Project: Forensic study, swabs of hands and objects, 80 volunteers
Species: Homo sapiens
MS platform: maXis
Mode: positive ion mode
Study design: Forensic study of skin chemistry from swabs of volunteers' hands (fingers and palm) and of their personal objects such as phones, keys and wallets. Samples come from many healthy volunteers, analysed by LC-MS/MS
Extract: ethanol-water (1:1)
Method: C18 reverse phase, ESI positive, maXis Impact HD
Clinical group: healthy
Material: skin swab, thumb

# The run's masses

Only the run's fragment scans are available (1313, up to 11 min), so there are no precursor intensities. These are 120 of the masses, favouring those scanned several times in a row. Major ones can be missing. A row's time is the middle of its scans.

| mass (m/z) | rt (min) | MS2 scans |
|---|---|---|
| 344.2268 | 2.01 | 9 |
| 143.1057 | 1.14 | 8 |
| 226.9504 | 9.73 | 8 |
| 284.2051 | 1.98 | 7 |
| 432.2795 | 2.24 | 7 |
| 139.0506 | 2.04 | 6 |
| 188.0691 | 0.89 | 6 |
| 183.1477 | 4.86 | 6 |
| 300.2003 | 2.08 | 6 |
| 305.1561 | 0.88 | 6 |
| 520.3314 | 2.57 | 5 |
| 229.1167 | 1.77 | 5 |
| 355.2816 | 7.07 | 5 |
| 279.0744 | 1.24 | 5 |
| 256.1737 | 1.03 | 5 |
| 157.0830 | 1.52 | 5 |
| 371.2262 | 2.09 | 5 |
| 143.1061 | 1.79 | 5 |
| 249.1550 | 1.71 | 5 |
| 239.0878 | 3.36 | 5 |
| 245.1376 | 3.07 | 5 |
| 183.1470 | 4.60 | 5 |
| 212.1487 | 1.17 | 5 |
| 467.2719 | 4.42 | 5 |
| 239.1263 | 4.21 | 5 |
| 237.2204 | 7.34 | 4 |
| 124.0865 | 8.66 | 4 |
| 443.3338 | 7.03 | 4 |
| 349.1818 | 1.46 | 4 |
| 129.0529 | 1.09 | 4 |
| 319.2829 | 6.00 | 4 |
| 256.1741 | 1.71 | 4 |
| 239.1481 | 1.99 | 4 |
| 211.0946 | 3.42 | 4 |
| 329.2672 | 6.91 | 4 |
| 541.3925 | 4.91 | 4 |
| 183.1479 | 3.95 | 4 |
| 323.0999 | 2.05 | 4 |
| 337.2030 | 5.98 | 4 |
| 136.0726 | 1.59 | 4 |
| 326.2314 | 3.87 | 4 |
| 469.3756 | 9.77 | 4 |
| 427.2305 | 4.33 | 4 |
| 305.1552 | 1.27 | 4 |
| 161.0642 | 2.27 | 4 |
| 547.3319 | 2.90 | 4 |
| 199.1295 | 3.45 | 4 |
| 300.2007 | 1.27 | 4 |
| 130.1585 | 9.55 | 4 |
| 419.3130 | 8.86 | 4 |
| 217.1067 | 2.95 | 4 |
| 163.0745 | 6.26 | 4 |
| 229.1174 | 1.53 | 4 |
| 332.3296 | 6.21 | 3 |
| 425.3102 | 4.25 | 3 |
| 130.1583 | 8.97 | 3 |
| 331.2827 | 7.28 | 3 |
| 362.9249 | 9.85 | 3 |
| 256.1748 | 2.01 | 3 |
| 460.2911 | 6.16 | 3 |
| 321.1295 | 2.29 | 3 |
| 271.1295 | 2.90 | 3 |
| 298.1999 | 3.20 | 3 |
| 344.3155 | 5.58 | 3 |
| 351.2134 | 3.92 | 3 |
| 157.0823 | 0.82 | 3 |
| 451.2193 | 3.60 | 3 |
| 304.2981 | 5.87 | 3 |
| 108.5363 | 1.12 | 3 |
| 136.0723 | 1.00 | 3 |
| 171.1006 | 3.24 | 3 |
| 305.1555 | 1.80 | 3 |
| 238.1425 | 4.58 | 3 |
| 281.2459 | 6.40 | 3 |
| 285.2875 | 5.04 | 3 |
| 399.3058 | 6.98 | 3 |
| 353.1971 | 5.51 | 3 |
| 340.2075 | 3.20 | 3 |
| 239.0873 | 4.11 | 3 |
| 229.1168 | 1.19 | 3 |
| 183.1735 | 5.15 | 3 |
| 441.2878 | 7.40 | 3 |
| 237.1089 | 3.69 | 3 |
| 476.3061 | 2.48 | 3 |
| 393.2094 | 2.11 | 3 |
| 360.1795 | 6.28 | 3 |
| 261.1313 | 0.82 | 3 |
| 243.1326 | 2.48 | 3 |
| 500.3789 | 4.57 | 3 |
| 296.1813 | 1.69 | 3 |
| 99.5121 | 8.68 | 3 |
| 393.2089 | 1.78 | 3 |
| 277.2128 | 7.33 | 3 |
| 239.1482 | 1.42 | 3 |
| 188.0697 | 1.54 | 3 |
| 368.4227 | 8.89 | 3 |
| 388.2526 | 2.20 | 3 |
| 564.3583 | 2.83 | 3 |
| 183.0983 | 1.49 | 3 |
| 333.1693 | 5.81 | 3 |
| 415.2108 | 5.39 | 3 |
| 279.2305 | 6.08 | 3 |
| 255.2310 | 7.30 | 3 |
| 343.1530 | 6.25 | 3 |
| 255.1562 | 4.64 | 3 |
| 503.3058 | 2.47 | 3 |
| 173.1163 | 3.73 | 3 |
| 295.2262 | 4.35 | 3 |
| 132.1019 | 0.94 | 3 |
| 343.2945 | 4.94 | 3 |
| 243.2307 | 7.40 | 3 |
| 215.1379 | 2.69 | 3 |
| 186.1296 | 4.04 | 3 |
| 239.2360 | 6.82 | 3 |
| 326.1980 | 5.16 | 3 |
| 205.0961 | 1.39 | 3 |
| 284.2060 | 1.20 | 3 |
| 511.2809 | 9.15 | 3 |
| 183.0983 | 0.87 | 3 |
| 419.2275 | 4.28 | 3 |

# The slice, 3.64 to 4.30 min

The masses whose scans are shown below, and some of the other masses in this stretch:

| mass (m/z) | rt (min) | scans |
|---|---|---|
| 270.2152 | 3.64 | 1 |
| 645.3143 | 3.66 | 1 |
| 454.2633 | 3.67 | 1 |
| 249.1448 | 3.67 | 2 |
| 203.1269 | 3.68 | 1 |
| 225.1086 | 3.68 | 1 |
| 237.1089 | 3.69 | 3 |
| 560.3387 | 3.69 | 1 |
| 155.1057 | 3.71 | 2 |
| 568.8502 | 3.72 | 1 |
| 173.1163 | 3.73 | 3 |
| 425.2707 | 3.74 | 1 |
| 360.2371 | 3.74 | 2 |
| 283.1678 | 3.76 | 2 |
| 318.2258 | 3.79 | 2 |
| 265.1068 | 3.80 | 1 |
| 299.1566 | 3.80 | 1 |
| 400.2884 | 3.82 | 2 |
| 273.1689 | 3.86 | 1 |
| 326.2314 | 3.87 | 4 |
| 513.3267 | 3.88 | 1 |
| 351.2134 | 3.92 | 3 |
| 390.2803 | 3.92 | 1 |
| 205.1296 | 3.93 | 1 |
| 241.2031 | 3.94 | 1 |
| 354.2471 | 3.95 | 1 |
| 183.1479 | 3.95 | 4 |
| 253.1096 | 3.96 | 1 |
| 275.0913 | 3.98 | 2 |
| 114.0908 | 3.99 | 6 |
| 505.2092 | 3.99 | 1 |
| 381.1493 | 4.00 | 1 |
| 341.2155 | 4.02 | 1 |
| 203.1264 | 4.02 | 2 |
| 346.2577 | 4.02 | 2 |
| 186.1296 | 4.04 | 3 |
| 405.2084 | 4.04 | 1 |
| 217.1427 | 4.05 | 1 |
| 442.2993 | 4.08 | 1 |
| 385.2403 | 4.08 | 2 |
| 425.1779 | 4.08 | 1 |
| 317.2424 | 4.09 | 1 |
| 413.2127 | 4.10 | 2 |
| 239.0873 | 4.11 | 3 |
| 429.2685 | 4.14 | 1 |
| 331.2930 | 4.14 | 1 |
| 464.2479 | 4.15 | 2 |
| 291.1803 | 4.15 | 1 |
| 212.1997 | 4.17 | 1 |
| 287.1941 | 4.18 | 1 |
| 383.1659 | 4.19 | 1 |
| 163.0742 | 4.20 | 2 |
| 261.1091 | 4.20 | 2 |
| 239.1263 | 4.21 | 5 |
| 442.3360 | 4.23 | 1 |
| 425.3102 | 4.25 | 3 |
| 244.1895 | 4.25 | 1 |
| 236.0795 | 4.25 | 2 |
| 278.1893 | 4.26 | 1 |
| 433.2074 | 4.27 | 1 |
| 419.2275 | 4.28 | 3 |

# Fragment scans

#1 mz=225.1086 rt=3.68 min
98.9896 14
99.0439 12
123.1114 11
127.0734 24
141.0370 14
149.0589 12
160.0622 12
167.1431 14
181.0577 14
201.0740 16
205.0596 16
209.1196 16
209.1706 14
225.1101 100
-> Ion formula probably C10H18NaO4+. This ion alone may not settle the call. Much of the strong signal is not assigned to this ion.

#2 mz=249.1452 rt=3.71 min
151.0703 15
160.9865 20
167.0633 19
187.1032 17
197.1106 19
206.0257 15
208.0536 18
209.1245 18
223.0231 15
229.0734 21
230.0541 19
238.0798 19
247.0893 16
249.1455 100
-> Ion formula probably C13H22NaO3+. This scan alone may not settle the call. Much of the strong signal is not assigned to this ion.

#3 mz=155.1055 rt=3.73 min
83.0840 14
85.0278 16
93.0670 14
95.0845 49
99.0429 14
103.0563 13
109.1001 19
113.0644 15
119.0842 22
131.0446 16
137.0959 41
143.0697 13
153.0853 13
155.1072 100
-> Ion C9H15O2+, likely [M+H]+ of C9H14O2; structure open.
Possible structures for C9H14O2 [M+H]+ (probability):
Octahydrocoumarin, trans-(-)-, O=C1CCC2CCCCC2O1 (0.11)
5-pentyl-3H-furan-2-one, CCCCCC1=CCC(=O)O1 (0.08)
6-ethenyl-5,6-dimethyloxan-2-one, C=CC1(C)OC(=O)CCC1C (0.06)
Godecke, O=C1CC2(CCCCC2)CO1 (0.03)
none of these (0.72)
Peak formulas, by exact mass:
85.0278 = C4H5O2+ (loss of C5H10)
95.0845 = C7H11+ (loss of C2H4O2)
99.0429 = C5H7O2+ (loss of C4H8)
109.1001 = C8H13+ (loss of CH2O2)
119.0842 = C9H11+ (loss of 2 H2O)
137.0959 = C9H13O+ (loss of H2O)
155.1072 = C9H15O2+ (precursor)

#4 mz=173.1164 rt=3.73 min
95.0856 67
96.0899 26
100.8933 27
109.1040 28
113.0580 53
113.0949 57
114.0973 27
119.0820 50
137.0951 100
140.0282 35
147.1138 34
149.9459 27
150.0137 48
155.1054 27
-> Ion C9H17O3+, likely [M+H]+ of C9H16O3; structure open.

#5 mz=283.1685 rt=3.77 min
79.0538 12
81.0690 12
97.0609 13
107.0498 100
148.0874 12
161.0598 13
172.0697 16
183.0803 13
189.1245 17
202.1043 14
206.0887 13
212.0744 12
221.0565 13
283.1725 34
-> Ion formula probably C19H23O2+.

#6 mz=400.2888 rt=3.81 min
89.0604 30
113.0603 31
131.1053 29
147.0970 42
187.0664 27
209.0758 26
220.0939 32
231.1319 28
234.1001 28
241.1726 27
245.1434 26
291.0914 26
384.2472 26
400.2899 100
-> Ion formula probably C18H42NO8+. This spectrum alone may not be enough to confirm it. Much of the strong signal is not assigned to this ion.

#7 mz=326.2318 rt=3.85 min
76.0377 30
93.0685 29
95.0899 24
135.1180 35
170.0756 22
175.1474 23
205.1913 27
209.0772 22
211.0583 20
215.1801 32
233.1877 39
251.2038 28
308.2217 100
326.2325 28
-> The ion is C18H32NO4+. Much of the strong signal is not assigned to this ion.

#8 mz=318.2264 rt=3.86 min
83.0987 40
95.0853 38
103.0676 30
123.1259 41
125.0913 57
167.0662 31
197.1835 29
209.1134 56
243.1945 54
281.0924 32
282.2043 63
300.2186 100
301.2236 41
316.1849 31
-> Ion formula probably C16H32NO5+. Much of the strong signal is not assigned to this ion.

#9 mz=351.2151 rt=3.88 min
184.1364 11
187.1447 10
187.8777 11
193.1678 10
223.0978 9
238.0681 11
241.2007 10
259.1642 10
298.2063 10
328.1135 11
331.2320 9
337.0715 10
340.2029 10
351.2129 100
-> Ion formula probably C20H31O5+.

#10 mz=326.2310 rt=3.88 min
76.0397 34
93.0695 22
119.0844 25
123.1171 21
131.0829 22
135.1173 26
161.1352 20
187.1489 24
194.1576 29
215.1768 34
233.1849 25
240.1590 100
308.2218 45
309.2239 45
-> The ion is C18H32NO4+.

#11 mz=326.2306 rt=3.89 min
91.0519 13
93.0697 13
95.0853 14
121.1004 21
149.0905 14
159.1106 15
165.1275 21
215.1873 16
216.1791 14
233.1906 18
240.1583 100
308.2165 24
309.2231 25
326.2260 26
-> Ion formula probably C18H32NO4+.
Possible structures for C18H31NO4 [M+H]+ (probability):
10-Nitrolinoleic acid, CCCCCC=CCC(=CCCCCCCCC(=O)O)[N+](=O)[O-] (0.13)
none of these (0.87)
Peak formulas, by exact mass:
93.0697 = C7H9+
95.0853 = C7H11+
121.1004 = C9H13+
165.1275 = C11H17O+ (loss of C7H15NO3)
233.1906 = C16H25O+ (loss of C2H7NO3)
240.1583 = C13H22NO3+ (loss of C5H10O)

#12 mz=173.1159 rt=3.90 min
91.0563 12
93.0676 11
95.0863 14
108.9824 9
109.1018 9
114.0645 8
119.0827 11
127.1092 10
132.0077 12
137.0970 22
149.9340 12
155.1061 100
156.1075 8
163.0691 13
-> Ion C9H17O3+, likely [M+H]+ of C9H16O3; structure open. This scan alone may not settle the call.
Possible structures for C9H16O3 [M+H]+ (probability):
Hexacyclonate, O=C(O)CC1(CO)CCCCC1 (0.20)
6-(2-hydroxybutyl)oxan-2-one, CCC(O)CC1CCCC(=O)O1 (0.07)
FA 9:1+1O, O=CCCCCCCCC(=O)O (0.07)
8-oxo-nonanoic acid, CC(=O)CCCCCCC(=O)O (0.06)
none of these (0.60)
Peak formulas, by exact mass:
95.0863 = C7H11+ (loss of C2H6O3)
109.1018 = C8H13+ (loss of CH2O2 + H2O)
155.1061 = C9H15O2+ (loss of H2O)

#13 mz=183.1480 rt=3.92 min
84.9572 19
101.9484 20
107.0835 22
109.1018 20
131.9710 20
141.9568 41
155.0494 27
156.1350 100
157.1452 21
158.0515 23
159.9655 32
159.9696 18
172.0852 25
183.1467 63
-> Small ions: 109.1018 C8H13+. No confident formula. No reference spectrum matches.

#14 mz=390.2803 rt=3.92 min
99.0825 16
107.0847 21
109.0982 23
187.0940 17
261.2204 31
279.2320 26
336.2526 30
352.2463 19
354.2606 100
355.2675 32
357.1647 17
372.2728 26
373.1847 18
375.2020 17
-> Neutral losses: 2 H2O to 354.2606. Small ions: 107.0847 C8H11+. No confident formula. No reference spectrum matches.

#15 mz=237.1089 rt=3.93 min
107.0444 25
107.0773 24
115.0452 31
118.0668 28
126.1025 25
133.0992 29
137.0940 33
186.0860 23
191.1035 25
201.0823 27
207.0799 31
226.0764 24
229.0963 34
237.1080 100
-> Ion formula probably C11H18NaO4+. This ion alone may not settle the call. Much of the strong signal is not assigned to this ion.

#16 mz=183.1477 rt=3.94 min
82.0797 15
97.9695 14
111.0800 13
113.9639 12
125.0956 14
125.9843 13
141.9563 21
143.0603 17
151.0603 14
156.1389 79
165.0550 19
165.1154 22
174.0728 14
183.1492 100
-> Ion formula probably C10H19N2O+. This scan alone may not settle the call.

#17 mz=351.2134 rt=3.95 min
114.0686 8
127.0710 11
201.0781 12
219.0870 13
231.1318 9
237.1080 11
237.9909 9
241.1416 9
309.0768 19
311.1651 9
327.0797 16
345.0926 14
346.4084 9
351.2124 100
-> Ion formula probably C18H32NaO5+. This ion alone may not settle the call.

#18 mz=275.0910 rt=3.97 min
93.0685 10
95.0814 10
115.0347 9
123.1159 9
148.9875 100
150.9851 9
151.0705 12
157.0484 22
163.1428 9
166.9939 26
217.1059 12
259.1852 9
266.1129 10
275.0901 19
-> No confident formula. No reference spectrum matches.

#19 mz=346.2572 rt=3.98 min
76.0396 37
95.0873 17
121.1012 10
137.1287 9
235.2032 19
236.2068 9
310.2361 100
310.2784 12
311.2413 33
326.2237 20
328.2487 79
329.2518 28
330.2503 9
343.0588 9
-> The ion is C18H36NO5+.
Possible structures for C18H35NO5 [M+H]+ (probability):
Broussonetine D, O=C(CCCCO)CCCCCCCCC1NC(CO)C(O)C1O (0.20)
Broussonetine C, O=C(CCCO)CCCCCCCCCC1NC(CO)C(O)C1O (0.11)
none of these (0.69)
Peak formulas, by exact mass:
76.0396 = C2H6NO2+
121.1012 = C9H13+
310.2361 = C18H32NO3+ (loss of 2 H2O)
328.2487 = C18H34NO4+ (loss of H2O)

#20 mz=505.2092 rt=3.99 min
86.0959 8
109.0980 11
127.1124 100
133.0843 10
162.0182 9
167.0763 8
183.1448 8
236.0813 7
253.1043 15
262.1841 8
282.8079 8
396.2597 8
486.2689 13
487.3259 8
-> Small ions: 127.1124 C8H15O+, 86.0959 C5H12N+. No confident formula. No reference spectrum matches.

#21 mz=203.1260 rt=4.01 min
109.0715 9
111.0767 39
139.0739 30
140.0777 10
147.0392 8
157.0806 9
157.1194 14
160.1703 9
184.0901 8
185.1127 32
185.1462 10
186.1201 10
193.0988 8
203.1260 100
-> The ion is C10H19O4+. This scan alone may not settle the call.

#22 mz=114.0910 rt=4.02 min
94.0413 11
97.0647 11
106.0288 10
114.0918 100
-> The ion is C6H12NO+.

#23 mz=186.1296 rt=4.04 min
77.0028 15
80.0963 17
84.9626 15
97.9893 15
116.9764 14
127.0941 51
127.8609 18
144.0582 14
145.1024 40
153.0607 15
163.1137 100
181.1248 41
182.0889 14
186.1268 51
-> No confident formula. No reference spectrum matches.

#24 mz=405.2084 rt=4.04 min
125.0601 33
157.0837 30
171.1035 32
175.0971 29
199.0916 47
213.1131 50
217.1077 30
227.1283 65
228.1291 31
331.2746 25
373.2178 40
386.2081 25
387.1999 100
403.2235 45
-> Neutral losses: H2O to 387.1999. Small ions: 125.0601 C7H9O2+. No confident formula. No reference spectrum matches.

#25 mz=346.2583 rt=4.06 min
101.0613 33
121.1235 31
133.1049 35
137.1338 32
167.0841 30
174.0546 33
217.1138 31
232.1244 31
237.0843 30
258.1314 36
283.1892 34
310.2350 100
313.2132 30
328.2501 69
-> Ion formula probably C18H36NO5+. Much of the strong signal is not assigned to this ion.

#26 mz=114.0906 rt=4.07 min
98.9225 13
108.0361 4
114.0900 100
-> The ion is C6H12NO+. This scan alone may not settle the call.

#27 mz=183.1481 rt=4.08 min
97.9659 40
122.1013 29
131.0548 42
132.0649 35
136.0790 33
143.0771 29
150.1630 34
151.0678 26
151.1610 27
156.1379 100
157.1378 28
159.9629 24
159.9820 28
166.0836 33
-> Neutral losses: HCN to 156.1379. No confident formula. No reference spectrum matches.

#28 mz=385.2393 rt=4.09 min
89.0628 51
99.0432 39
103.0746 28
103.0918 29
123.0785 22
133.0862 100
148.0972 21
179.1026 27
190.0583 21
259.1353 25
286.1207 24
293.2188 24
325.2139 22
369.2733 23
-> Ion formula probably C17H37O9+. This scan alone may not settle the call. Much of the strong signal is not assigned to this ion.

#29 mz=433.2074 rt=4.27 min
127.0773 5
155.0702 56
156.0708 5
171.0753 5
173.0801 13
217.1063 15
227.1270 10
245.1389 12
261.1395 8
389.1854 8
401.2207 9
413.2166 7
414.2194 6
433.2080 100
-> Small ions: 155.0702 C8H11O3+. No confident formula. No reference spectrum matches.

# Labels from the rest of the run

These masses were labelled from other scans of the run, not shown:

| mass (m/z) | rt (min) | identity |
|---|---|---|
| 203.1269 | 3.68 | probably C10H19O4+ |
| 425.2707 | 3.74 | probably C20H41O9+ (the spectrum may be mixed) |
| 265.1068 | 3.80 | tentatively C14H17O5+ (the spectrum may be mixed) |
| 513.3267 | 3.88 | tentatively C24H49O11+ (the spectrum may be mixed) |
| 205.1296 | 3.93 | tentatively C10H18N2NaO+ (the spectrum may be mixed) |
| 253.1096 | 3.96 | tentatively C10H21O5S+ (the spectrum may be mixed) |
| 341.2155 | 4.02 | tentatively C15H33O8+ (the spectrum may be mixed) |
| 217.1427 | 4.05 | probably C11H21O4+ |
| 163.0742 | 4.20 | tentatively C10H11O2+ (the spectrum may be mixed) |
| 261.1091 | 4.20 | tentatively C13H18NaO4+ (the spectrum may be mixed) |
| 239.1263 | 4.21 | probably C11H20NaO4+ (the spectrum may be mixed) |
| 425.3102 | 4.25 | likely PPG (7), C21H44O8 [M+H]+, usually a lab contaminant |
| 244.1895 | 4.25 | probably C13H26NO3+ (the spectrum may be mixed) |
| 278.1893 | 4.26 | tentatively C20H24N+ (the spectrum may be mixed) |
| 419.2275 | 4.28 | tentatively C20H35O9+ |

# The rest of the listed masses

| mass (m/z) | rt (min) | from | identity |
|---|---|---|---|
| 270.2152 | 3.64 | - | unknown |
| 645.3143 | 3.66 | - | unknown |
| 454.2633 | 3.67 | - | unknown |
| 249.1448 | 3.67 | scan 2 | tentatively C13H22NaO3+ (the spectrum may be mixed) |
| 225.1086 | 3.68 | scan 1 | tentatively C10H18NaO4+ (the spectrum may be mixed) |
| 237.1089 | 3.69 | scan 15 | tentatively C11H18NaO4+ (the spectrum may be mixed) |
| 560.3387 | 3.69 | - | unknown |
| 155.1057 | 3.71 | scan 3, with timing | probably [M+H-H2O]+ of the molecule that gives 173.1163 (C9H16O3) |
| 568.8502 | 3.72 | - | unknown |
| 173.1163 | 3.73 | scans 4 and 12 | probably C9H16O3 [M+H]+ |
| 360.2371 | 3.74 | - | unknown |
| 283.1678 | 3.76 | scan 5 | tentatively C19H23O2+ |
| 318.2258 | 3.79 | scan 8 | tentatively C16H32NO5+ (the spectrum may be mixed) |
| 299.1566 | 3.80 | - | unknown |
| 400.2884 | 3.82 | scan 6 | tentatively C18H42NO8+ (the spectrum may be mixed) |
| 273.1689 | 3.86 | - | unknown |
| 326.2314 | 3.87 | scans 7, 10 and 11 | probably C18H32NO4+ (the spectrum may be mixed) |
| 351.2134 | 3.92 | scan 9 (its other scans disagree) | tentatively C20H31O5+ |
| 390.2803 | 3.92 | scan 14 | unknown |
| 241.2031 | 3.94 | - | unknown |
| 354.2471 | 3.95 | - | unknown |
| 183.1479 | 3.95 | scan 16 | tentatively C10H19N2O+ |
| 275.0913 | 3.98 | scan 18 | unknown |
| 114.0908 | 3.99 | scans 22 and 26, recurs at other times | probably C6H12NO+ (perhaps background, or a peak's tail) |
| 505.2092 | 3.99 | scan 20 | unknown |
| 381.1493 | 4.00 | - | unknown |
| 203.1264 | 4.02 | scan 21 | probably C10H19O4+ |
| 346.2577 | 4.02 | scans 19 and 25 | C18H36NO5+ |
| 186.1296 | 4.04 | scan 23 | unknown |
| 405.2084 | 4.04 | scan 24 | unknown |
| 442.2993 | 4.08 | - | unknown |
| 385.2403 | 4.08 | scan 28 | tentatively C17H37O9+ (the spectrum may be mixed) |
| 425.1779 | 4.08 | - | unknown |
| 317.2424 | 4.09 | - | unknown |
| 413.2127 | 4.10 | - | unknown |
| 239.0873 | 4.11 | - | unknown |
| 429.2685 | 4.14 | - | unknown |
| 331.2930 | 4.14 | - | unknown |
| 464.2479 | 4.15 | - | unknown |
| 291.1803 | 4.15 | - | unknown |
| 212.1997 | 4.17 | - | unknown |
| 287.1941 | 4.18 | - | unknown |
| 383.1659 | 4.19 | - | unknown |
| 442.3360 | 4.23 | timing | probably [M+NH4]+ of the molecule that gives 425.3102 (likely PPG (7)), usually a lab contaminant |
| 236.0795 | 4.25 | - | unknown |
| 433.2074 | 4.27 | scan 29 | unknown |

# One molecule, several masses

- At 3.73 min, 2 masses probably come from one molecule, C9H16O3: 173.1163 [M+H]+ and 155.1057 [M+H-H2O]+.
- At 4.25 min, 2 masses probably come from one molecule, likely PPG (7) (C21H44O8), usually a lab contaminant: 425.3102 [M+H]+ and 442.3360 [M+NH4]+.